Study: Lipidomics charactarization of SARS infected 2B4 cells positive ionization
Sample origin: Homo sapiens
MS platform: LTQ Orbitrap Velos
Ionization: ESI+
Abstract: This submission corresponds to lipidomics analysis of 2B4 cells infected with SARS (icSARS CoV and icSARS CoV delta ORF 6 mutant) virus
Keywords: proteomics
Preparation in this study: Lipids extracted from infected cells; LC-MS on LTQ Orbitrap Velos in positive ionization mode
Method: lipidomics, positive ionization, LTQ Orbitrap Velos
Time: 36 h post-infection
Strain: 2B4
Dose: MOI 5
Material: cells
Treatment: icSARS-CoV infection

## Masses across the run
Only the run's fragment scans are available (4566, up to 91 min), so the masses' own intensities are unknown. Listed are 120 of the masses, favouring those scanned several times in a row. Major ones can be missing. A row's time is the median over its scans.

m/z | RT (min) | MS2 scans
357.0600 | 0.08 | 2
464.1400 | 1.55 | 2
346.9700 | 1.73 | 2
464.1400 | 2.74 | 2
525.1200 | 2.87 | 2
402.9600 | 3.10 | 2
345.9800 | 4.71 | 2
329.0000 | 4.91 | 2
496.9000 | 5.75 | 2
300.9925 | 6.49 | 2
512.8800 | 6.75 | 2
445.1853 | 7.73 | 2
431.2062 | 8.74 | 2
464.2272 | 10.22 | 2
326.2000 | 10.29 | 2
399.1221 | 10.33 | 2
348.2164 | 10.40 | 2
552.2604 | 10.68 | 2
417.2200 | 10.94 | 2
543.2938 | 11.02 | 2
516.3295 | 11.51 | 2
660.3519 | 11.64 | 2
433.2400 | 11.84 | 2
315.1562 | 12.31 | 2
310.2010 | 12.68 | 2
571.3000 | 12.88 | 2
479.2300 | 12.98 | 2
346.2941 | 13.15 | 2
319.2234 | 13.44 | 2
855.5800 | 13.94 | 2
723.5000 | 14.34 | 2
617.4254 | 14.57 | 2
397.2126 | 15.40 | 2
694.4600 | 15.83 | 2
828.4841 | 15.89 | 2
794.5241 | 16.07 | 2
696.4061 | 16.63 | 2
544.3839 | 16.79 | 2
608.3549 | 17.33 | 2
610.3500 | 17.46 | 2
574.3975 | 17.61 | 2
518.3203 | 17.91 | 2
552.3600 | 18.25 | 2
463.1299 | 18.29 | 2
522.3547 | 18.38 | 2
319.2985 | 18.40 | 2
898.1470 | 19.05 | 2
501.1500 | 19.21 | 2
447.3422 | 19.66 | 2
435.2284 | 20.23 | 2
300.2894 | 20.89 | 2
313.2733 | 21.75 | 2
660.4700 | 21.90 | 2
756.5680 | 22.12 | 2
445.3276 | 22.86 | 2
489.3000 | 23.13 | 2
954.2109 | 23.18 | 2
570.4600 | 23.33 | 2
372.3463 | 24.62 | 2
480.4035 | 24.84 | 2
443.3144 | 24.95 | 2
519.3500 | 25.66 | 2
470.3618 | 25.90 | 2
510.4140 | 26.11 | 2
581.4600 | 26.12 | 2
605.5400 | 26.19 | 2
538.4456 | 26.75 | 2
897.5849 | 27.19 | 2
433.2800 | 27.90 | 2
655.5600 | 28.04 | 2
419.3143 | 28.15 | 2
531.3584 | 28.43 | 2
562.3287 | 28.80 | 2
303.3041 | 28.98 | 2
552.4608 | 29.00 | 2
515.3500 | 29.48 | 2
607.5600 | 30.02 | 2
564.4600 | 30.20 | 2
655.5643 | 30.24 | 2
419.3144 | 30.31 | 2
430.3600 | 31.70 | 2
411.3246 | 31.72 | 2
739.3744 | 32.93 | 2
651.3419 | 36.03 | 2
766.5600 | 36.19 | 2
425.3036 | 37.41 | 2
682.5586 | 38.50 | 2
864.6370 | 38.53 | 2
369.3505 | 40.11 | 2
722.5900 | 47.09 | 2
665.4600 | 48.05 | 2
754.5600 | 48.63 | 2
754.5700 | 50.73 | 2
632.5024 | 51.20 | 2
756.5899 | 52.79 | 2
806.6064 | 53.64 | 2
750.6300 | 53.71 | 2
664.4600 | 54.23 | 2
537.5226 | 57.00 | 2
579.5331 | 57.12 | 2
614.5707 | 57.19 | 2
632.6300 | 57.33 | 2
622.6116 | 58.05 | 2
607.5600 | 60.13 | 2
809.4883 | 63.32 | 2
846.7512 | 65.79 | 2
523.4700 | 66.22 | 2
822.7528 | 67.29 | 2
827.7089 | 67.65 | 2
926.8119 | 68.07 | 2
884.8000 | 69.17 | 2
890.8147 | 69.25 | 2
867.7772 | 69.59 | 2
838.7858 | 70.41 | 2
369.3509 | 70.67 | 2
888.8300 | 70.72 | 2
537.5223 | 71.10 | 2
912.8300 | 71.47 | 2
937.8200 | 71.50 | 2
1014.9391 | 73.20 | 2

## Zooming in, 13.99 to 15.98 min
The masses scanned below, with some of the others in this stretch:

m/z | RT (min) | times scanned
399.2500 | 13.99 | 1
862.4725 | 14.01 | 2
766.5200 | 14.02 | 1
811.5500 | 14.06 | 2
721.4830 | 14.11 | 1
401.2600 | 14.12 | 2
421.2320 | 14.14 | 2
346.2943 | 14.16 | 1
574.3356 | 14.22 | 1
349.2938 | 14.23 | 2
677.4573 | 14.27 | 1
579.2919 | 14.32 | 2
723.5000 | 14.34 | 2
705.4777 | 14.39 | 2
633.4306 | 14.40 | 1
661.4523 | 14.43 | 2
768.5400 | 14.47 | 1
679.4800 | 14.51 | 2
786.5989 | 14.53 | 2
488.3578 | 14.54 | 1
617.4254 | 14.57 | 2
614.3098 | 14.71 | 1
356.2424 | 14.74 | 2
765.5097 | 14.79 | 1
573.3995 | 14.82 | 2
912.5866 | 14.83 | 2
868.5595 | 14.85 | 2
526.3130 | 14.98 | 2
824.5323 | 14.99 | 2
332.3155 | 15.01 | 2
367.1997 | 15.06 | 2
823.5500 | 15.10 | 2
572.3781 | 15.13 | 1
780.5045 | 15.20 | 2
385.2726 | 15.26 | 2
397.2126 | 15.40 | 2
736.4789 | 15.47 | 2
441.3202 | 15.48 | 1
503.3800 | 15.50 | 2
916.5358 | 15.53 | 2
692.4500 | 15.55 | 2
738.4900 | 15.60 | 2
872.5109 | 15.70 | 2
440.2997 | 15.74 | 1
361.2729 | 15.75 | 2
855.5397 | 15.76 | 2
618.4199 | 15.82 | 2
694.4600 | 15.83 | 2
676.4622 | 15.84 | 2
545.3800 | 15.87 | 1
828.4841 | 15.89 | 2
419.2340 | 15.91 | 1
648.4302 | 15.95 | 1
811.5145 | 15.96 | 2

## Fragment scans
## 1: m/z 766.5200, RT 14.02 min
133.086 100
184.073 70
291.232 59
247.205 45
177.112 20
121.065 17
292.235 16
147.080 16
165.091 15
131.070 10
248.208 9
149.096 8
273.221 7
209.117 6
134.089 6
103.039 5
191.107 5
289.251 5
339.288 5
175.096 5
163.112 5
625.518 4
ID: Fragments with one fitting formula: 131.070 C6H11O3+, 121.065 C8H9O+, 103.039 C4H7O3+.

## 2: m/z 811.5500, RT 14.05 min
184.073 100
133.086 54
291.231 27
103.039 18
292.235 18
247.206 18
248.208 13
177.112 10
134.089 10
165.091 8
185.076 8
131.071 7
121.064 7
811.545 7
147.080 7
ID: Fragments with one fitting formula: 131.071 C6H11O3+, 103.039 C4H7O3+.

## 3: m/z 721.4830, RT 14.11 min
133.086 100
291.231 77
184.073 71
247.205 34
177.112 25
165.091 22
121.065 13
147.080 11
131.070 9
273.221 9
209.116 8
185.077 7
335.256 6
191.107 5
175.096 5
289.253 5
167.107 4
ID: Fragments with one fitting formula: 121.065 C8H9O+. Formula candidates: C48H65O5+, score 0.13.

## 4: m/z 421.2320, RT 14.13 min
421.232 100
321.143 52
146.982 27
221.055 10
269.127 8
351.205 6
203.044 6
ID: Ion C18H39NaO7P+, likely [M+Na]+ of C18H39O7P; structure open. Likely class: Organic phosphoric acids and derivatives.
Ranked candidates for C18H39O7P [M+Na]+:
Tri(butoxyethyl)phosphate, CCCCOCCOP(=O)(OCCOCCCC)OCCOCCCC, p=0.17
not listed, p=0.83
Peaks:
146.982: C2H5NaO4P+
203.044: C6H13NaO4P+
221.055: C6H15NaO5P+
321.143: C12H27NaO6P+
421.232: C18H39NaO7P+ precursor

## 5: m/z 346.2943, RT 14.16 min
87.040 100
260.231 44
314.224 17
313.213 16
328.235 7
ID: Tentative composition C19H40NO4+. This scan alone may not settle the call. Some main peaks are unassigned, so the spectrum may be mixed.

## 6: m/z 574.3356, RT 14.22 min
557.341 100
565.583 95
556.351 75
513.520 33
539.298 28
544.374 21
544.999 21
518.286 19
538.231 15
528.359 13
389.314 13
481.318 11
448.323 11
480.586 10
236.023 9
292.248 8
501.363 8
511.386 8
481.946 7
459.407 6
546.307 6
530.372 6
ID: Tentative composition C32H48NO8+. This ion alone may not settle the call. Some main peaks are unassigned, so the spectrum may be mixed.

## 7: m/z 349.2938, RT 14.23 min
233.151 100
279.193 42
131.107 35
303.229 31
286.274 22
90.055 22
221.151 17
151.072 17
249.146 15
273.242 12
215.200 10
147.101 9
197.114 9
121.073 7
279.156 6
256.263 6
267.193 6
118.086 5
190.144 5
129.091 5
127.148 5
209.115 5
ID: Fragments with one fitting formula: 131.107 C7H15O2+, 118.086 C5H12NO2+, 90.055 C3H8NO2+.

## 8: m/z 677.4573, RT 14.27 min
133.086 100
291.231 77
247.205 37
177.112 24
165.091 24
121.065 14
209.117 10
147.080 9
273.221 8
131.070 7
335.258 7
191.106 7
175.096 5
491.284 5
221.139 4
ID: Formula candidates: C34H65N2O11+, score 0.17; C37H66NaO9+, score 0.13; C39H65O9+, score 0.08.

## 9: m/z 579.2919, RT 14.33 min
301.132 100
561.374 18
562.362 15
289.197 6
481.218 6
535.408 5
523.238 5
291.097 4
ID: Tentative composition C32H44NaO8+. This scan alone may not settle the call. Some main peaks are unassigned, so the spectrum may be mixed.

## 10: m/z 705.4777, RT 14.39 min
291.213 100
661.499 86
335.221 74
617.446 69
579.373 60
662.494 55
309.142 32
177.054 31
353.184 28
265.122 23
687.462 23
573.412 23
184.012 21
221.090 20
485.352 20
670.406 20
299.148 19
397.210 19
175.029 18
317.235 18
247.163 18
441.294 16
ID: Tentative composition C37H69O12+. This scan alone may not settle the call.

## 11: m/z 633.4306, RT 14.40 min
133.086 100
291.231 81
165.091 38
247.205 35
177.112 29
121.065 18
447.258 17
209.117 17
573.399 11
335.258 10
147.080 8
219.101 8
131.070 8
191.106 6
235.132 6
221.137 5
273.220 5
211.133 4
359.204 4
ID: Tentative composition C32H61N2O10+.
Ranked candidates for C32H57NO10 [M+NH4]+:
CCCCCCCCCc1ccc(OCCOCCOCCOCCOCCOCCOCCOCCOC(N)=O)cc1 (in silico), p=0.18
not listed, p=0.82
Peaks:
121.065: C8H9O+
131.070: C6H11O3+
133.086: C6H13O3+
147.080: C10H11O+
165.091: C10H13O2+
177.112: C8H17O4+
191.106: C12H15O2+
209.117: C12H17O3+
211.133: C12H19O3+
219.101: C13H15O3+
221.137: C10H21O5+
235.132: C14H19O3+
247.205: C17H27O+
273.220: C19H29O+
291.231: C19H31O2+
335.258: C21H35O3+
359.204: C13H31N2O9+
447.258: C22H39O9+
573.399: C31H57O9+ (CH4N2O lost)

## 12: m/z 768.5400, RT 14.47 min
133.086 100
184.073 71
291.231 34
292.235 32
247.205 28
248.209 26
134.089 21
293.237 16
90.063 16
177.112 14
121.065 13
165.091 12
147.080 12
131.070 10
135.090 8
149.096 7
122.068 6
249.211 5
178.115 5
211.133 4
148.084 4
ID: Fragments with one fitting formula: 131.070 C6H11O3+, 121.065 C8H9O+.

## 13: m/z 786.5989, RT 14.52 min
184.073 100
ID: Composition C44H85NO8P+; not identified further. Likely class: Glycerophospholipids.
Peaks:
184.073: C5H15NO4P+

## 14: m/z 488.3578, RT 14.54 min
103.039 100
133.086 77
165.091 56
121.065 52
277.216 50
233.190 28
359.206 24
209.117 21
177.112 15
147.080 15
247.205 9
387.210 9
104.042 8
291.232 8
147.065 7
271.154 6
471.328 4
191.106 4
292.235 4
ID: Ion C26H50NO7+, likely [M+NH4]+ of C26H46O7; structure open. Likely class: Benzene and substituted derivatives.
Ranked candidates for C26H46O7 [M+NH4]+:
CC(C)(C)CC(C)(C)c1ccc(OCCOCCOCCOCCOCCOCCO)cc1, p=0.60
not listed, p=0.40
Peaks:
103.039: C4H7O3+
121.065: C8H9O+
147.065: C6H11O4+
147.080: C10H11O+
165.091: C10H13O2+
191.106: C12H15O2+
209.117: C12H17O3+
233.190: C16H25O+
247.205: C17H27O+
271.154: C14H23O5+
359.206: C18H31O7+

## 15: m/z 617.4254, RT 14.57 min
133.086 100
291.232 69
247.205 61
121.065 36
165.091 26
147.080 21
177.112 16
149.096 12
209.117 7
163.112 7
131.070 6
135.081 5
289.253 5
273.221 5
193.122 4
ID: Neutral formula C33H60O10 ([M+H]+); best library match Nonoxynol-9, SMILES CCCCCCCCCc1ccc(OCCOCCOCCOCCOCCOCCOCCOCCOCCO)cc1. Class: Benzenoids > Phenol ethers.
Peaks:
121.065: C8H9O+
133.086: C6H13O3+ (piece *CCOCCOCCO)
147.080: C10H11O+
149.096: C10H13O+
165.091: C10H13O2+
177.112: C8H17O4+ (piece *CCOCCOCCOCCO)
247.205: C17H27O+ (piece *CCOc1ccc(CCCCCCCCC)cc1)
273.221: C19H29O+
291.232: C19H31O2+ (piece *CCOCCOc1ccc(CCCCCCCCC)cc1)

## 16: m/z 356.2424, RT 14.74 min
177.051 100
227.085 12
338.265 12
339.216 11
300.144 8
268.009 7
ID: Composition C19H34NO5+; not identified further. Some main peaks are unassigned, so the spectrum may be mixed.

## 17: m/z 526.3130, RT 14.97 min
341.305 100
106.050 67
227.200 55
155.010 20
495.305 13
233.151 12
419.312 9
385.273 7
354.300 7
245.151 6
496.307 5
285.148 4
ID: C24H48NO9P, [M+H]+: LPS 18:0 or an isomer (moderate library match). Belongs to lysophosphatidylserine.
Peaks:
106.050: C3H8NO3+
155.010: C3H8O5P+
341.305: C21H41O3+
354.300: C21H40NO3+

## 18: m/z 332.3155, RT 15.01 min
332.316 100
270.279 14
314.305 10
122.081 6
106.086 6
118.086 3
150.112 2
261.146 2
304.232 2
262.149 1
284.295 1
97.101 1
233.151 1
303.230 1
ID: Ion C19H42NO3+, likely [M+H]+ of C19H41NO3; structure open.
Ranked candidates for C19H41NO3 [M+H]+:
CCCCCCCCCCCCCCC[N+]([O-])(CCO)CCO (in silico), p=0.13
not listed, p=0.87
Peaks:
97.101: C7H13+
106.086: C4H12NO2+
118.086: C5H12NO2+
122.081: C4H12NO3+
150.112: C6H16NO3+
270.279: C17H36NO+ (C2H6O2 lost)
284.295: C18H38NO+ (CH4O2 lost)
314.305: C19H40NO2+ (H2O lost)
332.316: C19H42NO3+ precursor

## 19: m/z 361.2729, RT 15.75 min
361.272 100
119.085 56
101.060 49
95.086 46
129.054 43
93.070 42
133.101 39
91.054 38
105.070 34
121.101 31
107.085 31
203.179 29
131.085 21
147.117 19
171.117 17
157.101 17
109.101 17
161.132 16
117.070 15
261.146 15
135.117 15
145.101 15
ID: Composition C23H37O3+; not identified further.
Peaks:
91.054: C7H7+
93.070: C7H9+
95.086: C7H11+
101.060: C5H9O2+
105.070: C8H9+
107.085: C8H11+
109.101: C8H13+
117.070: C9H9+
119.085: C9H11+
121.101: C9H13+
129.054: C6H9O3+
131.085: C10H11+
133.101: C10H13+
135.117: C10H15+
145.101: C11H13+
147.117: C11H15+
157.101: C12H13+
161.132: C12H17+
171.117: C13H15+
203.179: C15H23+
361.272: C23H37O3+ precursor

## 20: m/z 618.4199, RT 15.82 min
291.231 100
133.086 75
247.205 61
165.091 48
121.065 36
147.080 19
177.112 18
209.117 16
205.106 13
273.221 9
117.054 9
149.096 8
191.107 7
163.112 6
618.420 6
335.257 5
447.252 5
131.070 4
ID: Ion C32H60NO10+, likely [M+NH4]+ of C32H56O10; structure open. Likely class: Benzene and substituted derivatives.
Ranked candidates for C32H56O10 [M+NH4]+:
CCCCCCCCCc1ccc(OCCOCCOCCOCCOCCOCCOCCOCCC(=O)O)cc1, p=0.48
CCCCCCCCCc1ccc(OCCOCCOCCOCCOCCOCCOCCOCC(=O)OC)cc1, p=0.06
not listed, p=0.46
Peaks:
117.054: C5H9O3+
121.065: C8H9O+
131.070: C6H11O3+
133.086: C6H13O3+
147.080: C10H11O+
149.096: C10H13O+
163.112: C11H15O+
165.091: C10H13O2+
177.112: C8H17O4+
191.107: C12H15O2+
205.106: C9H17O5+
209.117: C12H17O3+
247.205: C17H27O+
273.221: C19H29O+
291.231: C19H31O2+
335.257: C21H35O3+
618.420: C32H60NO10+ precursor

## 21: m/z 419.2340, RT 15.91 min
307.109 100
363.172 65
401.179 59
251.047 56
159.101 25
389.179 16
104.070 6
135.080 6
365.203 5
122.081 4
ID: Ion C24H36O4P+, likely [M+H]+ of C24H35O4P; structure open. Likely class: Organic phosphoric acids and derivatives.
Ranked candidates for C24H35O4P [M+H]+:
CC(C)(C)c1ccc(OP(=O)(O)Oc2ccccc2C(C)(C)C)c(C(C)(C)C)c1, p=0.07
CCCCOP(=O)(Oc1ccc(C(C)(C)C)cc1)Oc1ccc(C(C)(C)C)cc1 (in silico), p=0.06
not listed, p=0.87
Peaks:
135.080: C9H11O+
251.047: C12H12O4P+
307.109: C16H20O4P+
363.172: C20H28O4P+ (C4H8 lost)

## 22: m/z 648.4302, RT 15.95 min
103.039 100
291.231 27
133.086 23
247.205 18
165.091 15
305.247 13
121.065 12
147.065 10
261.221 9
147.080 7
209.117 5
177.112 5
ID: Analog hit: Nonoxynol-9 | CCCCCCCCCc1ccc(OCCOCCOCCOCCOCCOCCOCCOCCOCCO)cc1 | [M+NH4]+ | delta +13.9793 | +O -H2. Ion C33H62NO11+, neutral C33H58O11. Treat the relationship as a lead only.
Peaks:
103.039: C4H7O3+
121.065: C8H9O+
133.086: C6H13O3+
147.065: C6H11O4+
147.080: C10H11O+
165.091: C10H13O2+
177.112: C8H17O4+
209.117: C12H17O3+
247.205: C17H27O+
291.231: C19H31O2+

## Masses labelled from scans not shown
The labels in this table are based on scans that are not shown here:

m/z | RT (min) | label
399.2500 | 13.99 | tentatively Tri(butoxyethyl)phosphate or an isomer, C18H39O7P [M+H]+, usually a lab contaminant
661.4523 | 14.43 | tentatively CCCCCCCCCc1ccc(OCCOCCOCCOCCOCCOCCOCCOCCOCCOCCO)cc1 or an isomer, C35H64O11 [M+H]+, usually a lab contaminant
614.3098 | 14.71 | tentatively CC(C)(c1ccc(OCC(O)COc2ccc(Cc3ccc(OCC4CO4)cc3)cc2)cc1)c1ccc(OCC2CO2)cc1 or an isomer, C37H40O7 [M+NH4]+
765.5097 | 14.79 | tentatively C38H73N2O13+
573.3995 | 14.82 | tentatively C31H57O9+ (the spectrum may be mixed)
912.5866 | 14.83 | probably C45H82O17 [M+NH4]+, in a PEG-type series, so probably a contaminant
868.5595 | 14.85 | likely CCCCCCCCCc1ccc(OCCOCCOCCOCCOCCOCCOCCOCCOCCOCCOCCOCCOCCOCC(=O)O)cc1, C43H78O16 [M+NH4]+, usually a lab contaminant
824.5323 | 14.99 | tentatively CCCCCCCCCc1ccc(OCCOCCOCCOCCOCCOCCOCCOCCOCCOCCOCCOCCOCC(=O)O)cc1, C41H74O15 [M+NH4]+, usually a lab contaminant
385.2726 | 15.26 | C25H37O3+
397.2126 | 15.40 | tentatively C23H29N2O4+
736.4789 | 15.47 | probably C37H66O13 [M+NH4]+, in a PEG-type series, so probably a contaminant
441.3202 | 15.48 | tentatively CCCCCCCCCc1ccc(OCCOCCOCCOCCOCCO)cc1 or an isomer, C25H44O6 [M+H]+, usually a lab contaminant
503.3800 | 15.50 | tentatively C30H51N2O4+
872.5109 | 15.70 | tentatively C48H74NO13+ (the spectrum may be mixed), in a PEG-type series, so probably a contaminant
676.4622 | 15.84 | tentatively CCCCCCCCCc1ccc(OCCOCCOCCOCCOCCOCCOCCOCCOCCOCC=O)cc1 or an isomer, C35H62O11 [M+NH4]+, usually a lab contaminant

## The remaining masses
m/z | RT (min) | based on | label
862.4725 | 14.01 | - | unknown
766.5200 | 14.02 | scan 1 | unknown
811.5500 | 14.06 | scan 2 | unknown
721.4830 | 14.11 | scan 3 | unknown
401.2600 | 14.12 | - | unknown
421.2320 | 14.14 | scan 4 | probably C18H39O7P [M+Na]+
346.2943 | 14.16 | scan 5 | tentatively C19H40NO4+ (the spectrum may be mixed)
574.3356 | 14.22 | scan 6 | tentatively C32H48NO8+ (the spectrum may be mixed)
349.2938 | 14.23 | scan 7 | unknown
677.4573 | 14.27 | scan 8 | unknown
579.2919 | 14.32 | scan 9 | tentatively C32H44NaO8+ (the spectrum may be mixed)
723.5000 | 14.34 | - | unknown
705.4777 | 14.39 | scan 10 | tentatively C37H69O12+
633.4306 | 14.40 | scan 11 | tentatively C32H61N2O10+
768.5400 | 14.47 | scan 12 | unknown
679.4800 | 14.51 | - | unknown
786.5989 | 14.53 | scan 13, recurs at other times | C44H85NO8P+ (perhaps background, or a peak's tail)
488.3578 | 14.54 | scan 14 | probably C26H46O7 [M+NH4]+
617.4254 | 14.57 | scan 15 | putatively Nonoxynol-9, C33H60O10 [M+H]+, usually a lab contaminant
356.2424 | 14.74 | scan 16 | probably C19H34NO5+ (the spectrum may be mixed)
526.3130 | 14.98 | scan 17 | tentatively LPS 18:0 or an isomer, C24H48NO9P [M+H]+
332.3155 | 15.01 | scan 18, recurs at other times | probably C19H41NO3 [M+H]+ (perhaps background, or a peak's tail)
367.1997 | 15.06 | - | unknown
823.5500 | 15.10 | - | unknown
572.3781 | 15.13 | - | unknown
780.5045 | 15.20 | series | likely an ethoxylated polymer, in a series with steps of C2H4O
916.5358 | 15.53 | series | likely an ethoxylated polymer, in a series with steps of C2H4O
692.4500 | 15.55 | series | likely an ethoxylated polymer, in a series with steps of C2H4O
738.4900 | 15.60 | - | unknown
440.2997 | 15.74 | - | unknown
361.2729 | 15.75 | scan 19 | C23H37O3+
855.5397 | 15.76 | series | likely an ethoxylated polymer, in a series with steps of C2H4O
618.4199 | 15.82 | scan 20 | probably C32H56O10 [M+NH4]+
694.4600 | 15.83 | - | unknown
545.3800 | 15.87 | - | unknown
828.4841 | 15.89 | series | likely an ethoxylated polymer, in a series with steps of C2H4O
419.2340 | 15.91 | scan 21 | probably C24H35O4P [M+H]+
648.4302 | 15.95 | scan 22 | probably C33H58O11 [M+NH4]+
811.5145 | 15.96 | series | likely an ethoxylated polymer, in a series with steps of C2H4O